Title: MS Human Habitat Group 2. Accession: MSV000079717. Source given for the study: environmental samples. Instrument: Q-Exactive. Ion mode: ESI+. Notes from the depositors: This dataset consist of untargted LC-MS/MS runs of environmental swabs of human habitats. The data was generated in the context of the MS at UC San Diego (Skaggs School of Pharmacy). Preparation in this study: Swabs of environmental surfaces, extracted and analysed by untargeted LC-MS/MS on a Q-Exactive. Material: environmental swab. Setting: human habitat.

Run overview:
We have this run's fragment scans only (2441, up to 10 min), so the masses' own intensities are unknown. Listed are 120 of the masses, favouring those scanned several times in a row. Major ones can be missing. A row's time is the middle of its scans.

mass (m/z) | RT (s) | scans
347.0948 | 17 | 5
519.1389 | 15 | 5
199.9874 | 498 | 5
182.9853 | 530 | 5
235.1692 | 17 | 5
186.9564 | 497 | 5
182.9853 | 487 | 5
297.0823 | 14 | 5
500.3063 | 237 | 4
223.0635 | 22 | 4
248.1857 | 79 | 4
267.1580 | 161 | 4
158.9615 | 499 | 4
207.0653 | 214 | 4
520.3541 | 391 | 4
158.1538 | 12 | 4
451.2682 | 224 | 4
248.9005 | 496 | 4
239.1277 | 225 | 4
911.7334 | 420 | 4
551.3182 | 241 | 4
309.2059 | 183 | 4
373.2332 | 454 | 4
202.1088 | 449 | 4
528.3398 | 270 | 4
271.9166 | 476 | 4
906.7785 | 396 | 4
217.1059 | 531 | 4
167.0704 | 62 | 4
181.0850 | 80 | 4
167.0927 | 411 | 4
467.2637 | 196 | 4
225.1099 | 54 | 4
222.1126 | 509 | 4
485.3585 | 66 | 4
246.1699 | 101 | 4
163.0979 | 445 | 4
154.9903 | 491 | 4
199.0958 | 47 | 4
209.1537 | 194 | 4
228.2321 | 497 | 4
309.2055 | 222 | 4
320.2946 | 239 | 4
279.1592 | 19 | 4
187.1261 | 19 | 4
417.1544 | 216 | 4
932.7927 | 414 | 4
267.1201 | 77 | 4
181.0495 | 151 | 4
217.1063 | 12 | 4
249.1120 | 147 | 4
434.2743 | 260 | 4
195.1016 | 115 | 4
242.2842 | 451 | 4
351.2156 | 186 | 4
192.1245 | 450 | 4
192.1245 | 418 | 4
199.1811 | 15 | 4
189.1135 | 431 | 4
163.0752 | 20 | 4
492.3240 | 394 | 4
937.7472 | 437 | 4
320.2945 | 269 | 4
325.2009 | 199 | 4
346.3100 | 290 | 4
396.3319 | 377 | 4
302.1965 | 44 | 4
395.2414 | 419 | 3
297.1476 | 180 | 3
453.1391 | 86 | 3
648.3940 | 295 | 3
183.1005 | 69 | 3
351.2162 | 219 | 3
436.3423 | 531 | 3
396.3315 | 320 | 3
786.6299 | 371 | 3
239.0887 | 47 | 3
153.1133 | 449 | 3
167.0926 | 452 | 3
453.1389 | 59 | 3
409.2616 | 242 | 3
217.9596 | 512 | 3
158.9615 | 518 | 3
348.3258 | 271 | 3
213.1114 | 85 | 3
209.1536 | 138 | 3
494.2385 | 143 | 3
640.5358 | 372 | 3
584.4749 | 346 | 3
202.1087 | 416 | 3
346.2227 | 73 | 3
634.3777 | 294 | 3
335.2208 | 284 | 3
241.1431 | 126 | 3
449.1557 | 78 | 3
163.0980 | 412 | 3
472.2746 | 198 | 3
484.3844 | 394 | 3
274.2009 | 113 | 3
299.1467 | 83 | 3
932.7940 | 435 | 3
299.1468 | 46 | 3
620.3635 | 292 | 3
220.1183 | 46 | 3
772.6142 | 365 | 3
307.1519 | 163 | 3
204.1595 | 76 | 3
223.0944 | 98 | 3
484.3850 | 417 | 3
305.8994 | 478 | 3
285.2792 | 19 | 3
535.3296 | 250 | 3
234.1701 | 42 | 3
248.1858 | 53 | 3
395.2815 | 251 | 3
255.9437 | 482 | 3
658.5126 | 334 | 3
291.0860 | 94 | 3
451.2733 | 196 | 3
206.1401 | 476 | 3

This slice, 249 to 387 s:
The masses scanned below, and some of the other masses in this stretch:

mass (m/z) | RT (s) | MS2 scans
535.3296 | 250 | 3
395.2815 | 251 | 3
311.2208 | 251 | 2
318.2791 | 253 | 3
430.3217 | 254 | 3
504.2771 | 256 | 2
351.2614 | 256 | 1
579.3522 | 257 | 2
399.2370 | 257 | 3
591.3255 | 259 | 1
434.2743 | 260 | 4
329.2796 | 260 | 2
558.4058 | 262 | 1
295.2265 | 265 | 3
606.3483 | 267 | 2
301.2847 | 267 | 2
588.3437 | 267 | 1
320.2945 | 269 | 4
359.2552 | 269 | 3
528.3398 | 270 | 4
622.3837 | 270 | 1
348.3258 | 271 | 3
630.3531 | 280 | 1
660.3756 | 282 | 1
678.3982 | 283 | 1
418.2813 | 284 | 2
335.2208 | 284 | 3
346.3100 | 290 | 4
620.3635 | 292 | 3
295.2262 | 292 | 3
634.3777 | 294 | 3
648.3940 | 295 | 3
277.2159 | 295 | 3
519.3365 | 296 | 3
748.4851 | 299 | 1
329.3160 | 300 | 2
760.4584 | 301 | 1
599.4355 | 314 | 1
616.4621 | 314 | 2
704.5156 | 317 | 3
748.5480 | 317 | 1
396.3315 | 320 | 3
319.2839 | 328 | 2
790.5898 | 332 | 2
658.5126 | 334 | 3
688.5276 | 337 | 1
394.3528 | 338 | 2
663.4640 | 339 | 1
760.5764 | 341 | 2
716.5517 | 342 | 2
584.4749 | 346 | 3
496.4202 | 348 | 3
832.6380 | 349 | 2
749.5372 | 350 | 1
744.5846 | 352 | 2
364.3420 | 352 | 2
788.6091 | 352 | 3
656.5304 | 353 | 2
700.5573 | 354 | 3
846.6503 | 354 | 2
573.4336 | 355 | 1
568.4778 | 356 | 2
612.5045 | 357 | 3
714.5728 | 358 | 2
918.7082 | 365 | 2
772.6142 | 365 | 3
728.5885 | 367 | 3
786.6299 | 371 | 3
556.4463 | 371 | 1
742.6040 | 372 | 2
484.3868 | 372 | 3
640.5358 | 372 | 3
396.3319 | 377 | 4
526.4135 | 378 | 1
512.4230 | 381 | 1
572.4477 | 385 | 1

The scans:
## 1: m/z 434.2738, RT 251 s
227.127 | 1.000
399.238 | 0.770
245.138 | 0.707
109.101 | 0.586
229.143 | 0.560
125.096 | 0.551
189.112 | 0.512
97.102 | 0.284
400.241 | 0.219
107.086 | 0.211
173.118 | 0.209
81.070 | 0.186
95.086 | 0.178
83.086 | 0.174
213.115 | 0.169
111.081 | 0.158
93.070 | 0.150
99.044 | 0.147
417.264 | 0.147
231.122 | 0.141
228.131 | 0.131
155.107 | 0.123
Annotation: C21H40NO8+; most likely C21H36O8 as [M+NH4]+. No structure assigned.
Assigned peaks: m/z 81.070 C6H9+; m/z 83.086 C6H11+; m/z 93.070 C7H9+; m/z 95.086 C7H11+; m/z 97.102 C7H13+; m/z 99.044 C5H7O2+; m/z 107.086 C8H11+; m/z 109.101 C8H13+; m/z 111.081 C7H11O+; m/z 125.096 C8H13O+; m/z 155.107 C9H15O2+; m/z 173.118 C9H17O3+; m/z 189.112 C9H17O4+; m/z 213.115 C14H15NO+•; m/z 227.127 C12H19O4+; m/z 229.143 C12H21O4+; m/z 245.138 C12H21O5+ loss of C9H19NO3; m/z 399.238 C21H35O7+ loss of H2O + NH3

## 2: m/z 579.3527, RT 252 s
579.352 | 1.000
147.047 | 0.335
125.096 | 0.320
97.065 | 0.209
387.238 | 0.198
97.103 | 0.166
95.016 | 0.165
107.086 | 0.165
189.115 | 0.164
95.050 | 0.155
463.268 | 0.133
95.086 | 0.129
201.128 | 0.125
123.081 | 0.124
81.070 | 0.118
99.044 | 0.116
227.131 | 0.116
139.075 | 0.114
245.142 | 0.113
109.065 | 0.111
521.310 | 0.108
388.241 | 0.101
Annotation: Best ion formula, uncertain: C30H52NaO9+. Another ion of the same compound would help confirm this.
Assigned peaks: m/z 81.070 C6H9+; m/z 95.050 C6H7O+; m/z 95.086 C7H11+; m/z 97.065 C6H9O+; m/z 99.044 C5H7O2+; m/z 107.086 C8H11+; m/z 109.065 C7H9O+; m/z 125.096 C8H13O+; m/z 139.075 C8H11O2+; m/z 201.128 C14H17O+; m/z 463.268 C24H40NaO7+ loss of C6H12O2; m/z 579.352 C30H52NaO9+ (precursor)

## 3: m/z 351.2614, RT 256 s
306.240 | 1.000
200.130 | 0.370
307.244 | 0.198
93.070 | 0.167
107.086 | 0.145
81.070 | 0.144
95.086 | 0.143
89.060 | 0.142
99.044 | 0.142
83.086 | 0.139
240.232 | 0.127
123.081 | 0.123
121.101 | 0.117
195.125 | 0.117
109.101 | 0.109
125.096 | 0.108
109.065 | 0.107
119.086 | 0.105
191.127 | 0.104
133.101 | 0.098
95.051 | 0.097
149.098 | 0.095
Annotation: Precursor loses CH3NO to 306.240. By mass alone: 133.101 C10H13+, 125.096 C8H13O+, 121.101 C9H13+, 119.086 C9H11+, 109.101 C8H13+, 109.065 C7H9O+, 107.086 C8H11+, 99.044 C5H7O2+, 95.086 C7H11+, 93.070 C7H9+, 89.060 C4H9O2+, 83.086 C6H11+, 81.070 C6H9+. No confident formula. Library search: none.

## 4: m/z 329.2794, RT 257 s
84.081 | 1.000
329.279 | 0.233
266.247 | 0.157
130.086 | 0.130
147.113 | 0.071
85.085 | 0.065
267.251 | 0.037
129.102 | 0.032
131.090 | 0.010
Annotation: [M+H]+, C18H36N2O3, CCCCCCCCCCCC(=O)NCCCCC(N)C(=O)O, Lauroyl Lysine [level 2] Ambiguous: Lys-C12:0 fits too. Belongs to Organic acids and derivatives > Carboxylic acids and derivatives.
Assigned peaks: m/z 84.081 C5H10N+; m/z 129.102 C6H13N2O+; m/z 130.086 C6H12NO2+ loss of C12H25NO; m/z 147.113 C6H15N2O2+ loss of C12H22O; m/z 266.247 C17H32NO+ loss of CH5NO2; m/z 329.279 C18H37N2O3+ (precursor)

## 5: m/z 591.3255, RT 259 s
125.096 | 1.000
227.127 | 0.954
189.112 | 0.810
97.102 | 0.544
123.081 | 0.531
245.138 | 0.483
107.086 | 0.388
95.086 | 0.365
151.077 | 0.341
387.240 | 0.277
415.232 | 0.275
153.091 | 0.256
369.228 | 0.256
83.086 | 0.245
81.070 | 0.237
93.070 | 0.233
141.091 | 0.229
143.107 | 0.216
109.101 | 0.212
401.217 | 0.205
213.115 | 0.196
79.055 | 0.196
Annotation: By mass alone: 125.096 C8H13O+, 109.101 C8H13+, 107.086 C8H11+, 97.102 C7H13+, 95.086 C7H11+, 93.070 C7H9+, 83.086 C6H11+, 81.070 C6H9+, 79.055 C6H7+. No confident formula. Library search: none.

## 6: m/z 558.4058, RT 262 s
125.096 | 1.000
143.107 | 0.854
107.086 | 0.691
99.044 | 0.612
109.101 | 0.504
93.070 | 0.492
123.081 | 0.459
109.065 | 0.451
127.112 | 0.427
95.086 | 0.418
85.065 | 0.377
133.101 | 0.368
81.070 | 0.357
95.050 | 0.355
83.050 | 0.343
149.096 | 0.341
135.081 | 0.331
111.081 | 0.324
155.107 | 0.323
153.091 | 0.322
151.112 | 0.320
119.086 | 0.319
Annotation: By mass alone: 155.107 C9H15O2+, 151.112 C10H15O+, 143.107 C8H15O2+, 135.081 C9H11O+, 133.101 C10H13+, 127.112 C8H15O+, 125.096 C8H13O+, 119.086 C9H11+, 111.081 C7H11O+, 109.101 C8H13+, 109.065 C7H9O+, 107.086 C8H11+, 99.044 C5H7O2+, 95.086 C7H11+, 95.050 C6H7O+, 93.070 C7H9+, 85.065 C5H9O+, 83.050 C5H7O+, 81.070 C6H9+. No confident formula. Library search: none.

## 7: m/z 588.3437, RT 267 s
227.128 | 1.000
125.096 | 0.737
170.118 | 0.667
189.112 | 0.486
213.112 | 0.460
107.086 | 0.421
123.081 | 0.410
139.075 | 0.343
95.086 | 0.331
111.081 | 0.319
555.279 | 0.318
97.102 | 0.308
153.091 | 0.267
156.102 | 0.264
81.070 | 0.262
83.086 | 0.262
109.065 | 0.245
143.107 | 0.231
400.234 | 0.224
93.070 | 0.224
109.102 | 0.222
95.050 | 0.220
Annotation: By mass alone: 125.096 C8H13O+, 111.081 C7H11O+, 109.102 C8H13+, 109.065 C7H9O+, 107.086 C8H11+, 97.102 C7H13+, 95.086 C7H11+, 95.050 C6H7O+, 93.070 C7H9+, 83.086 C6H11+, 81.070 C6H9+. Formula candidates: C35H46N3O5+, score 0.14. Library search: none.

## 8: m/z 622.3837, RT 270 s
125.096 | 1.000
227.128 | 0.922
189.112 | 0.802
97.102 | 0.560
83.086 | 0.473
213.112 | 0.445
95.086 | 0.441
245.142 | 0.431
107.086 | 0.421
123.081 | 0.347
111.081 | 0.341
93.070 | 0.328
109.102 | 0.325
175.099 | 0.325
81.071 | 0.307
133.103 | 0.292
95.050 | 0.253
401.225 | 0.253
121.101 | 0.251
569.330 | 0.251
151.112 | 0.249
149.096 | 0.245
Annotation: By mass alone: 151.112 C10H15O+, 149.096 C10H13O+, 125.096 C8H13O+, 121.101 C9H13+, 111.081 C7H11O+, 109.102 C8H13+, 107.086 C8H11+, 97.102 C7H13+, 95.086 C7H11+, 95.050 C6H7O+, 93.070 C7H9+, 83.086 C6H11+, 81.071 C6H9+. No confident formula. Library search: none.

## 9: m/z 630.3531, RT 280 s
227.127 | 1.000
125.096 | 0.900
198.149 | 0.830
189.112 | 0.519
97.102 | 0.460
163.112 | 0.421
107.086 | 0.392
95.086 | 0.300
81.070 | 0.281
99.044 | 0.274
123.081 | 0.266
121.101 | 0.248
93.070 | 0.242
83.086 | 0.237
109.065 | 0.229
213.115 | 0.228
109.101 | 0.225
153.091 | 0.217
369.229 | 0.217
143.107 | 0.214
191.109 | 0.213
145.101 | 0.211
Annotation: By mass alone: 145.101 C11H13+, 125.096 C8H13O+, 121.101 C9H13+, 109.101 C8H13+, 109.065 C7H9O+, 107.086 C8H11+, 99.044 C5H7O2+, 97.102 C7H13+, 95.086 C7H11+, 93.070 C7H9+, 83.086 C6H11+, 81.070 C6H9+. Formula candidates: C37H48N3O6+, score 0.10. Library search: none.

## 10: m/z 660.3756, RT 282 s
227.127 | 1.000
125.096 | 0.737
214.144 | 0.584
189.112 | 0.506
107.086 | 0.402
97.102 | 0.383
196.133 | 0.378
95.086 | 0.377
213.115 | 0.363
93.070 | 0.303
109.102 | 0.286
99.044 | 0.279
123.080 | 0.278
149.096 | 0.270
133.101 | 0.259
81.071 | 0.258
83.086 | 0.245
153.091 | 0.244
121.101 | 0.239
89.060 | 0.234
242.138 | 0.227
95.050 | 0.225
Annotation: By mass alone: 133.101 C10H13+, 125.096 C8H13O+, 121.101 C9H13+, 109.102 C8H13+, 107.086 C8H11+, 99.044 C5H7O2+, 97.102 C7H13+, 95.086 C7H11+, 95.050 C6H7O+, 93.070 C7H9+, 89.060 C4H9O2+, 83.086 C6H11+, 81.071 C6H9+. Often a marker: 89.060 (polyethylene glycol unit); isomers are possible. Formula candidates: C36H54NO10+, score 0.19. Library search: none.

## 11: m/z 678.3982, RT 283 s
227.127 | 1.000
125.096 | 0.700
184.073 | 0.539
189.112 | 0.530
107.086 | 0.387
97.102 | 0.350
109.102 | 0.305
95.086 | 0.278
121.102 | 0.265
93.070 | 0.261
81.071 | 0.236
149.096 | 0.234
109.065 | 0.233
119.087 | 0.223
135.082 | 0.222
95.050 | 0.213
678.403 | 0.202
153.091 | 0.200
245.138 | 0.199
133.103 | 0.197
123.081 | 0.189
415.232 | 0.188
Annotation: By mass alone: 125.096 C8H13O+, 121.102 C9H13+, 109.102 C8H13+, 109.065 C7H9O+, 107.086 C8H11+, 97.102 C7H13+, 95.086 C7H11+, 95.050 C6H7O+, 93.070 C7H9+, 81.071 C6H9+. No confident formula. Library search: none.

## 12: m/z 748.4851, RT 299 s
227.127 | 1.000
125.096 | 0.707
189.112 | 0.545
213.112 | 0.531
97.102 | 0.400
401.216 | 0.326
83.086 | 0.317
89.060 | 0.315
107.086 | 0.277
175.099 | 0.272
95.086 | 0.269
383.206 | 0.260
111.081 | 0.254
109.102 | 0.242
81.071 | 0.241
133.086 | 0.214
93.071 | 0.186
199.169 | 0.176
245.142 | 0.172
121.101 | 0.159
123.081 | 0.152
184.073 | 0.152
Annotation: Best ion formula, uncertain: C38H70NO13+.
Assigned peaks: m/z 81.071 C6H9+; m/z 83.086 C6H11+; m/z 89.060 C4H9O2+; m/z 95.086 C7H11+; m/z 97.102 C7H13+; m/z 107.086 C8H11+; m/z 109.102 C8H13+; m/z 111.081 C7H11O+; m/z 121.101 C9H13+; m/z 125.096 C8H13O+; m/z 133.086 C6H13O3+; m/z 175.099 C11H13NO+•; m/z 189.112 C9H17O4+; m/z 199.169 C12H23O2+; m/z 213.112 C11H17O4+; m/z 227.127 C12H19O4+; m/z 245.142 C15H19NO2+•; m/z 383.206 C20H31O7+; m/z 401.216 C20H33O8+

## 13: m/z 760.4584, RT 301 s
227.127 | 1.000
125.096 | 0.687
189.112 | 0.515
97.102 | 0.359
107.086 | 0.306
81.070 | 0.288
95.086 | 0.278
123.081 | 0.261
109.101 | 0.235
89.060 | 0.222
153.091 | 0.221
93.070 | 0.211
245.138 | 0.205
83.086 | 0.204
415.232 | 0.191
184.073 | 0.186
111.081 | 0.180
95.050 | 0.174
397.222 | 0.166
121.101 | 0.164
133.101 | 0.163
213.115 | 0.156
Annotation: By mass alone: 133.101 C10H13+, 125.096 C8H13O+, 121.101 C9H13+, 111.081 C7H11O+, 109.101 C8H13+, 107.086 C8H11+, 97.102 C7H13+, 95.086 C7H11+, 95.050 C6H7O+, 93.070 C7H9+, 89.060 C4H9O2+, 83.086 C6H11+, 81.070 C6H9+. Often a marker: 89.060 (polyethylene glycol unit); isomers are possible. No confident formula. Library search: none.

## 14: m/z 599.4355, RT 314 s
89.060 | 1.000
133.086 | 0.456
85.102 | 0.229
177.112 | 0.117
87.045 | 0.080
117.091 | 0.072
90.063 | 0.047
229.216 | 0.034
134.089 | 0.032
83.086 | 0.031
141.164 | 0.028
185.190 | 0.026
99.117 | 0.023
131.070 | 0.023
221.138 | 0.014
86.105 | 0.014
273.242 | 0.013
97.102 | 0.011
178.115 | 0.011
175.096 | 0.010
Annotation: [M+H]+ of C30H62O11; a weak lead is CCCCCCCCCCOCCOCCOCCOCCOCCOCCOCCOCCOCCOCCO or something close to it. Class: Organooxygen compounds.
Assigned peaks: m/z 85.102 C6H13+; m/z 87.045 C4H7O2+; m/z 89.060 C4H9O2+; m/z 117.091 C6H13O2+; m/z 133.086 C6H13O3+; m/z 177.112 C8H17O4+

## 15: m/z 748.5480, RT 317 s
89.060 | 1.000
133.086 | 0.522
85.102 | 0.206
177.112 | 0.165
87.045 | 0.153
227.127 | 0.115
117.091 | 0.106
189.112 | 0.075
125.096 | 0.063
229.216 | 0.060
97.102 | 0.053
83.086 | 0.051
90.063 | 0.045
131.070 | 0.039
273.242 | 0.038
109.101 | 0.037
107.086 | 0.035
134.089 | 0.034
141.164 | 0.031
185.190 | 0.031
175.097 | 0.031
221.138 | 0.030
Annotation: Formula candidates: C40H79NO9P+, score 0.74. If right, neutral C40H78NO9P, [M+H]+. Assuming C40H79NO9P+: fragments: 229.216 C14H29O2+, 227.127 C12H19O4+, 189.112 C9H17O4+, 125.096 C8H13O+, 117.091 C6H13O2+, 97.102 C7H13+, 87.045 C4H7O2+, 85.102 C6H13+, 83.086 C6H11+. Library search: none.

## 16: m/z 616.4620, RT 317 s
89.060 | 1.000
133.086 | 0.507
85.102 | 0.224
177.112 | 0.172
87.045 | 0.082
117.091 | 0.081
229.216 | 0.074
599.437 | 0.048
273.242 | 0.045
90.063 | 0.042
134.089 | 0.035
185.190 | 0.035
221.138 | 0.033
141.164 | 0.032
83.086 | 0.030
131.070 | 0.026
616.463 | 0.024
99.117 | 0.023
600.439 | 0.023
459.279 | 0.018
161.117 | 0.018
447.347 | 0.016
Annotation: Comes out with scan 14, and the two masses fit one molecule, C30H62O11, as [M+H]+ there and [M+NH4]+ here. [M+NH4]+ of C30H62O11; a weak lead is CCCCCCCCCCOCCOCCOCCOCCOCCOCCOCCOCCOCCOCCO or something close to it. Class: Organooxygen compounds.
Possible structures for C30H62O11 [M+NH4]+ (probability): CCCCCCCCCCOCCOCCOCCOCCOCCOCCOCCOCCOCCOCCO: 0.46; something else: 0.54
Assigned peaks: m/z 85.102 C6H13+; m/z 87.045 C4H7O2+; m/z 89.060 C4H9O2+; m/z 117.091 C6H13O2+; m/z 133.086 C6H13O3+; m/z 177.112 C8H17O4+; m/z 229.216 C14H29O2+; m/z 273.242 C16H33O3+; m/z 599.437 C30H63O11+ loss of NH3; m/z 616.463 C30H66NO11+ (precursor)

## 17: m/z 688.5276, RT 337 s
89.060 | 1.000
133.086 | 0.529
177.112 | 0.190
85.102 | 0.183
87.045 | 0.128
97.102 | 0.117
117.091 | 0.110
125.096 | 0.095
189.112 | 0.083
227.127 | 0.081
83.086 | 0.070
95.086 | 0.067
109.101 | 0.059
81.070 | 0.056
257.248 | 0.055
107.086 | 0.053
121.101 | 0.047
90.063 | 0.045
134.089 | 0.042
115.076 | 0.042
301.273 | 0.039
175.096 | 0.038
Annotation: By mass alone: 133.086 C6H13O3+, 125.096 C8H13O+, 117.091 C6H13O2+, 109.101 C8H13+, 107.086 C8H11+, 97.102 C7H13+, 95.086 C7H11+, 89.060 C4H9O2+, 87.045 C4H7O2+, 85.102 C6H13+, 83.086 C6H11+, 81.070 C6H9+. Often a marker: 133.086 (polyethylene glycol unit), 89.060 (polyethylene glycol unit); isomers are possible. No confident formula. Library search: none.

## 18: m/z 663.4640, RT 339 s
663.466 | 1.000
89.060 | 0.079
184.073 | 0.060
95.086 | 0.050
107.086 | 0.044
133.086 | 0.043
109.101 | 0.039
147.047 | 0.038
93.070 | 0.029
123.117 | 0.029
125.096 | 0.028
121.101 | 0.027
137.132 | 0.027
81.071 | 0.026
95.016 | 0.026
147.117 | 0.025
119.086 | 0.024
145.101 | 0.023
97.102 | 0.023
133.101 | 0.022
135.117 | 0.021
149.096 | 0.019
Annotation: By mass alone: 147.117 C11H15+, 145.101 C11H13+, 137.132 C10H17+, 135.117 C10H15+, 133.101 C10H13+, 133.086 C6H13O3+, 125.096 C8H13O+, 123.117 C9H15+, 121.101 C9H13+, 119.086 C9H11+, 109.101 C8H13+, 107.086 C8H11+, 97.102 C7H13+, 95.086 C7H11+, 93.070 C7H9+, 89.060 C4H9O2+, 81.071 C6H9+. Often a marker: 133.086 (polyethylene glycol unit), 89.060 (polyethylene glycol unit); isomers are possible. No confident formula. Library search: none.

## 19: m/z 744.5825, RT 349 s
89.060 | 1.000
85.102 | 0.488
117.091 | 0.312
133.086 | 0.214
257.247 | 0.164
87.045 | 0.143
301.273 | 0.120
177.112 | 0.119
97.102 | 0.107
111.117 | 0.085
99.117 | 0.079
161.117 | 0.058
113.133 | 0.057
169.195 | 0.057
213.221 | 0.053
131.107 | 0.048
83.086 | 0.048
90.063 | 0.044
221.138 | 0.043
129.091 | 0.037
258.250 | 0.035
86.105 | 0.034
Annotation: [M+NH4]+ of C38H78O12; a weak lead is CCCCCCCCCCCCCCCCOCCOCCOCCOCCOCCOCCOCCOCCOCCOCCOCCO or something close to it. Class: Organooxygen compounds.
Assigned peaks: m/z 83.086 C6H11+; m/z 85.102 C6H13+; m/z 87.045 C4H7O2+; m/z 89.060 C4H9O2+; m/z 97.102 C7H13+; m/z 99.117 C7H15+; m/z 111.117 C8H15+; m/z 113.133 C8H17+; m/z 117.091 C6H13O2+; m/z 131.107 C7H15O2+; m/z 133.086 C6H13O3+; m/z 161.117 C8H17O3+; m/z 169.195 C12H25+; m/z 177.112 C8H17O4+; m/z 213.221 C14H29O+; m/z 221.138 C10H21O5+; m/z 257.247 C16H33O2+; m/z 301.273 C18H37O3+

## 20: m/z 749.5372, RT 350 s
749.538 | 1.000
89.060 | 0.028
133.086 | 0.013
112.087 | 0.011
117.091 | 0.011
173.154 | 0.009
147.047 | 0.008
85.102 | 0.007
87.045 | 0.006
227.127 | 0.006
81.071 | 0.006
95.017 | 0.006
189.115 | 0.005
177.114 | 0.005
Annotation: Appears at about the same time as scan 19, and together they fit one molecule, C38H78O12, as [M+NH4]+ there and [M+Na]+ here. [M+Na]+ of C38H78O12; a weak lead is CCCCCCCCCCCCCCCCOCCOCCOCCOCCOCCOCCOCCOCCOCCOCCOCCO or something close to it. Class: Organooxygen compounds. Another ion of the same compound would help confirm this.
Assigned peaks: m/z 85.102 C6H13+; m/z 87.045 C4H7O2+; m/z 89.060 C4H9O2+; m/z 117.091 C6H13O2+; m/z 133.086 C6H13O3+; m/z 173.154 C10H21O2+; m/z 227.127 C12H19O4+; m/z 749.538 C38H78NaO12+ (precursor)

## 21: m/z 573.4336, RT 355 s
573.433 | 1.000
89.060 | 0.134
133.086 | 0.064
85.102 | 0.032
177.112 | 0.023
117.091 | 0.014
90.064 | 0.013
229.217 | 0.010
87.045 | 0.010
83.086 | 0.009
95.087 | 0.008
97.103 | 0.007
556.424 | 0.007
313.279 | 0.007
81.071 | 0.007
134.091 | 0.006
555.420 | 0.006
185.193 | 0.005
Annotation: C30H62NaO8+; most likely C30H62O8 as [M+Na]+. No structure assigned. Class: Organooxygen compounds. Another ion of the same compound would help confirm this.
Assigned peaks: m/z 83.086 C6H11+; m/z 85.102 C6H13+; m/z 87.045 C4H7O2+; m/z 117.091 C6H13O2+; m/z 229.217 C14H29O2+; m/z 573.433 C30H62NaO8+ (precursor)

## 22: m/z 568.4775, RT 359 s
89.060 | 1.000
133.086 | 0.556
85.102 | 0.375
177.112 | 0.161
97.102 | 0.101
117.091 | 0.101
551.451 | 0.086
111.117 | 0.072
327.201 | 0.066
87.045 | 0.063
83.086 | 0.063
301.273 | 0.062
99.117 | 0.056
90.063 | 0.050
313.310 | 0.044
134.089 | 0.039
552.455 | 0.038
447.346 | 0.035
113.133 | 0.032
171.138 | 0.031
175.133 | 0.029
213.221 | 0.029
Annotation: Comes out with scan 21, and the two masses fit one molecule, C30H62O8, as [M+Na]+ there and [M+NH4]+ here. [M+NH4]+ of C30H62O8; a weak lead is CCCCCCCCCCCCCCCCOCCOCCOCCOCCOCCOCCOCCO or something close to it. Class: Organooxygen compounds.
Assigned peaks: m/z 83.086 C6H11+; m/z 85.102 C6H13+; m/z 87.045 C4H7O2+; m/z 97.102 C7H13+; m/z 99.117 C7H15+; m/z 111.117 C8H15+; m/z 117.091 C6H13O2+; m/z 301.273 C18H37O3+; m/z 327.201 C14H31O8+; m/z 551.451 C30H63O8+ loss of NH3

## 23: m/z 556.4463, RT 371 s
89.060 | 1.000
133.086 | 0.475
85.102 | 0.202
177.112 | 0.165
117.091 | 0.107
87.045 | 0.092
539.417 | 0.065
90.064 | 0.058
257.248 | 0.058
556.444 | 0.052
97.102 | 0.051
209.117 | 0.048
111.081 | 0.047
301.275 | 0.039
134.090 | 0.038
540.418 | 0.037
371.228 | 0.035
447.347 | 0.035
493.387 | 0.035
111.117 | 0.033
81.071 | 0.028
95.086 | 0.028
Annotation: By mass alone: 133.086 C6H13O3+, 117.091 C6H13O2+, 97.102 C7H13+, 89.060 C4H9O2+, 87.045 C4H7O2+, 85.102 C6H13+. Often a marker: 133.086 (polyethylene glycol unit), 89.060 (polyethylene glycol unit); isomers are possible. No confident formula. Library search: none.

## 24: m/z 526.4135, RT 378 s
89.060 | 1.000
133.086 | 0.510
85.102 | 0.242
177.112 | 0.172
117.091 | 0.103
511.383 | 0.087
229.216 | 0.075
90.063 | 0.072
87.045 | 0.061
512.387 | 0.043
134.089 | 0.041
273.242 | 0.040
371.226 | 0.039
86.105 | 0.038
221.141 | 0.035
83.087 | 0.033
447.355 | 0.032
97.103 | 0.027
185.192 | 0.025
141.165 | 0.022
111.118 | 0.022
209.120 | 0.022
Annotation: By mass alone: 133.086 C6H13O3+, 117.091 C6H13O2+, 89.060 C4H9O2+, 87.045 C4H7O2+, 85.102 C6H13+. Often a marker: 133.086 (polyethylene glycol unit), 89.060 (polyethylene glycol unit); isomers are possible. No confident formula. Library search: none.

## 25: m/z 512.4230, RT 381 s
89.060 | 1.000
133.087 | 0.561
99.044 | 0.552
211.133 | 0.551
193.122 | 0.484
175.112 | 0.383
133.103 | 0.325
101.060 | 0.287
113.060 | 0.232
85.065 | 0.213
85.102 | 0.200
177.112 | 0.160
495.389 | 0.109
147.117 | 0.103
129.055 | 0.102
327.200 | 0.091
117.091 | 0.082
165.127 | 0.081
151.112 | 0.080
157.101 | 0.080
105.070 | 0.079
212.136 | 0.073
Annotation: By mass alone: 165.127 C11H17O+, 157.101 C12H13+, 147.117 C11H15+, 129.055 C6H9O3+, 117.091 C6H13O2+, 113.060 C6H9O2+, 105.070 C8H9+, 101.060 C5H9O2+, 99.044 C5H7O2+, 89.060 C4H9O2+, 85.102 C6H13+, 85.065 C5H9O+. Often a marker: 89.060 (polyethylene glycol unit); isomers are possible. No confident formula. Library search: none.

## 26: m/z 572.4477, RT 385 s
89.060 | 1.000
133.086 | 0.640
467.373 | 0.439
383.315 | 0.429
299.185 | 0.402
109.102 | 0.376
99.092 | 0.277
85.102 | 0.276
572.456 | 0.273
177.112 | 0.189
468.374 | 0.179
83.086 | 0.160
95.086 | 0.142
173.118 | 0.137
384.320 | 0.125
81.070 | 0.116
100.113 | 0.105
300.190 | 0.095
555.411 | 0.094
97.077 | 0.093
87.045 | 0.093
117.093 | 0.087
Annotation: By mass alone: 173.118 C9H17O3+, 133.086 C6H13O3+, 109.102 C8H13+, 100.113 C6H14N+, 99.092 C5H11N2+, 95.086 C7H11+, 89.060 C4H9O2+, 87.045 C4H7O2+, 85.102 C6H13+, 83.086 C6H11+, 81.070 C6H9+. Often a marker: 133.086 (polyethylene glycol unit), 89.060 (polyethylene glycol unit); isomers are possible. No confident formula. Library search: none.

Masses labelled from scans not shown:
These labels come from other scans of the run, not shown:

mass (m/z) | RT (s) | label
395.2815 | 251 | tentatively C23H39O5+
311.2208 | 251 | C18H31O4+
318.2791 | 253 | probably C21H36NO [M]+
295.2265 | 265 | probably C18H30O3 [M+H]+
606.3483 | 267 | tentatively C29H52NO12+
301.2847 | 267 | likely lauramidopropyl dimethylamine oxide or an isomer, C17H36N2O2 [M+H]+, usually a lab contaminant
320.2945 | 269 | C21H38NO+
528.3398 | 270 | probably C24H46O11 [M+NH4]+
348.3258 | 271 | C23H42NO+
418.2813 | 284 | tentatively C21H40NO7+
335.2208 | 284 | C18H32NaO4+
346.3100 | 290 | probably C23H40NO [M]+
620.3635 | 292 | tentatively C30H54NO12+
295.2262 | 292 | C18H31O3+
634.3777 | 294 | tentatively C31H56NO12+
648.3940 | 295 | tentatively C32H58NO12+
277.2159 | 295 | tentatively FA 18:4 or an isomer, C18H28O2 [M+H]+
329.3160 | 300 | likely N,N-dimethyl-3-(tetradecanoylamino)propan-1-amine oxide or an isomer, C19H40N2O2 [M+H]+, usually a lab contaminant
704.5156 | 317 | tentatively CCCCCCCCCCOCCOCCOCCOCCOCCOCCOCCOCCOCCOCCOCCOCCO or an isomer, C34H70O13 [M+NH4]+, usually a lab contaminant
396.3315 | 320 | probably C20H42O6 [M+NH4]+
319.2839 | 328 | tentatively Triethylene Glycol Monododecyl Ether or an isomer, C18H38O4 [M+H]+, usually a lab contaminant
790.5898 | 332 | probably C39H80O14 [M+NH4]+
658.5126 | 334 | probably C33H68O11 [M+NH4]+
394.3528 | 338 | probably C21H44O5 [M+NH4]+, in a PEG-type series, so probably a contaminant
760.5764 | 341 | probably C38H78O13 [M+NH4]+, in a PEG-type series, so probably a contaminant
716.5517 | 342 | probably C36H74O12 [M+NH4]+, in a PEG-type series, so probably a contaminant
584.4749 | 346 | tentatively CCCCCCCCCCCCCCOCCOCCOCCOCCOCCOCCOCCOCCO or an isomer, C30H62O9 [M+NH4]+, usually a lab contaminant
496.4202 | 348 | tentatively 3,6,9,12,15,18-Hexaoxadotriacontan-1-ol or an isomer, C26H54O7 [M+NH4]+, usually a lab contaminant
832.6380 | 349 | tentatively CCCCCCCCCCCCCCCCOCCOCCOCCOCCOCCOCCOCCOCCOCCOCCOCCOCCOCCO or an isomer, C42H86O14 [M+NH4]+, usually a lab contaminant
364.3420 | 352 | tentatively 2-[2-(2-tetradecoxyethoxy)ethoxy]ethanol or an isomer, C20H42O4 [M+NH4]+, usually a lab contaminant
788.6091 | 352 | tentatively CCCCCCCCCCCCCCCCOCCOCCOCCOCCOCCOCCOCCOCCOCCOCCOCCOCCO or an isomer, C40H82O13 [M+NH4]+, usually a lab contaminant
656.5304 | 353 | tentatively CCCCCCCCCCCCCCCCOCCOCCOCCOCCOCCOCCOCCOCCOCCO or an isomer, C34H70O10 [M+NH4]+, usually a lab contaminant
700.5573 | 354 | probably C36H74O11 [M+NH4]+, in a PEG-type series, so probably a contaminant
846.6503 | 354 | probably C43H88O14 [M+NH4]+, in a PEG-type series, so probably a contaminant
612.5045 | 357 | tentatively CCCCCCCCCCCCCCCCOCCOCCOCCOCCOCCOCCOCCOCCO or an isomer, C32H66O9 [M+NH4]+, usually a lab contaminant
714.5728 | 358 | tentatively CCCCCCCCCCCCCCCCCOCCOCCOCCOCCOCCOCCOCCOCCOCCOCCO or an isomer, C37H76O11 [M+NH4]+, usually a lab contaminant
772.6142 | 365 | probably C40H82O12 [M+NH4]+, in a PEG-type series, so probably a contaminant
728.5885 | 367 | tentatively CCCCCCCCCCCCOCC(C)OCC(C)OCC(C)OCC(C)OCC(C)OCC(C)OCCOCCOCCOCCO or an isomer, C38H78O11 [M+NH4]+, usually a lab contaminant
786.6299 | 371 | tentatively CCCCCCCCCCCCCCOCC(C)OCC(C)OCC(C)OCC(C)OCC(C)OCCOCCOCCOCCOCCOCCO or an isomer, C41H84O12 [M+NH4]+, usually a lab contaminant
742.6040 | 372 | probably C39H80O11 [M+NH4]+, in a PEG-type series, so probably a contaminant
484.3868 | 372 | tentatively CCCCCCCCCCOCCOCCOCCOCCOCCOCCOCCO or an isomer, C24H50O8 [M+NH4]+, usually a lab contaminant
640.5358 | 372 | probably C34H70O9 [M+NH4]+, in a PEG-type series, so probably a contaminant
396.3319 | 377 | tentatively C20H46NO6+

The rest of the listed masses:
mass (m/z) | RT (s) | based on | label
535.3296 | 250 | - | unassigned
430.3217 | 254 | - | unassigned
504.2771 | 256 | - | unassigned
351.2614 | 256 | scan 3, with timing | probably [M+Na]+ of the molecule that gives 329.2796 (putatively Lauroyl Lysine or an isomer)
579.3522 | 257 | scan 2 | tentatively C30H52NaO9+
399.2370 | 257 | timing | probably [M+H-H2O]+ of the molecule that gives 434.2743 (C21H36O8)
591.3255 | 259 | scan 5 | unassigned
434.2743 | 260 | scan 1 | probably C21H36O8 [M+NH4]+
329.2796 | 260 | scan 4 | putatively Lauroyl Lysine or an isomer, C18H36N2O3 [M+H]+
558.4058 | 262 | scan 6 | unassigned
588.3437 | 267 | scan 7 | unassigned
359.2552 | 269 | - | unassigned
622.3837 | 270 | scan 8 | unassigned
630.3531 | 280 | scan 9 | unassigned
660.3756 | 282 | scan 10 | unassigned
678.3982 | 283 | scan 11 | unassigned
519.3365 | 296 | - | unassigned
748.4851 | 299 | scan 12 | tentatively C38H70NO13+
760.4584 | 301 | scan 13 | unassigned
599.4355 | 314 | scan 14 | tentatively CCCCCCCCCCOCCOCCOCCOCCOCCOCCOCCOCCOCCOCCO or an isomer, C30H62O11 [M+H]+, usually a lab contaminant
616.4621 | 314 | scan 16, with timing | probably [M+NH4]+ of the molecule that gives 599.4355 (tentatively CCCCCCCCCCOCCOCCOCCOCCOCCOCCOCCOCCOCCOCCO or an isomer), usually a lab contaminant
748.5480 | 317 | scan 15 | unassigned
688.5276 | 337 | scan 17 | unassigned
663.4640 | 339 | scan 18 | unassigned
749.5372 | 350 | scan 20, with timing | probably [M+Na]+ of the molecule that gives 744.5846 (C38H78O12), usually a lab contaminant
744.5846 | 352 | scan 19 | tentatively CCCCCCCCCCCCCCCCOCCOCCOCCOCCOCCOCCOCCOCCOCCOCCOCCO or an isomer, C38H78O12 [M+NH4]+, usually a lab contaminant
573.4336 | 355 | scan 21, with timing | probably [M+Na]+ of the molecule that gives 568.4778 (tentatively CCCCCCCCCCCCCCCCOCCOCCOCCOCCOCCOCCOCCO or an isomer), usually a lab contaminant
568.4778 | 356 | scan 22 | tentatively CCCCCCCCCCCCCCCCOCCOCCOCCOCCOCCOCCOCCO or an isomer, C30H62O8 [M+NH4]+, usually a lab contaminant
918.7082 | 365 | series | likely a PEG-type polymer or detergent, one of a series 44.026 Da apart in neutral mass
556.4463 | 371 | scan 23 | unassigned
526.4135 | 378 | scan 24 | unassigned
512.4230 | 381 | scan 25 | unassigned
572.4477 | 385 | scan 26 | unassigned

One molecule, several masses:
- At 260 s, 2 masses probably come from one molecule, C21H36O8: 434.2743 [M+NH4]+ and 399.2370 [M+H-H2O]+.
- At 260 s, 2 masses probably come from one molecule, putatively Lauroyl Lysine or an isomer (C18H36N2O3): 329.2796 [M+H]+ and 351.2614 [M+Na]+.
- At 314 s, 2 masses probably come from one molecule, tentatively CCCCCCCCCCOCCOCCOCCOCCOCCOCCOCCOCCOCCOCCO or an isomer (C30H62O11), usually a lab contaminant: 599.4355 [M+H]+ and 616.4621 [M+NH4]+.
- At 352 s, 2 masses probably come from one molecule, tentatively CCCCCCCCCCCCCCCCOCCOCCOCCOCCOCCOCCOCCOCCOCCOCCOCCO or an isomer (C38H78O12), usually a lab contaminant: 744.5846 [M+NH4]+ and 749.5372 [M+Na]+.
- At 356 s, 2 masses probably come from one molecule, tentatively CCCCCCCCCCCCCCCCOCCOCCOCCOCCOCCOCCOCCO or an isomer (C30H62O8), usually a lab contaminant: 568.4778 [M+NH4]+ and 573.4336 [M+Na]+.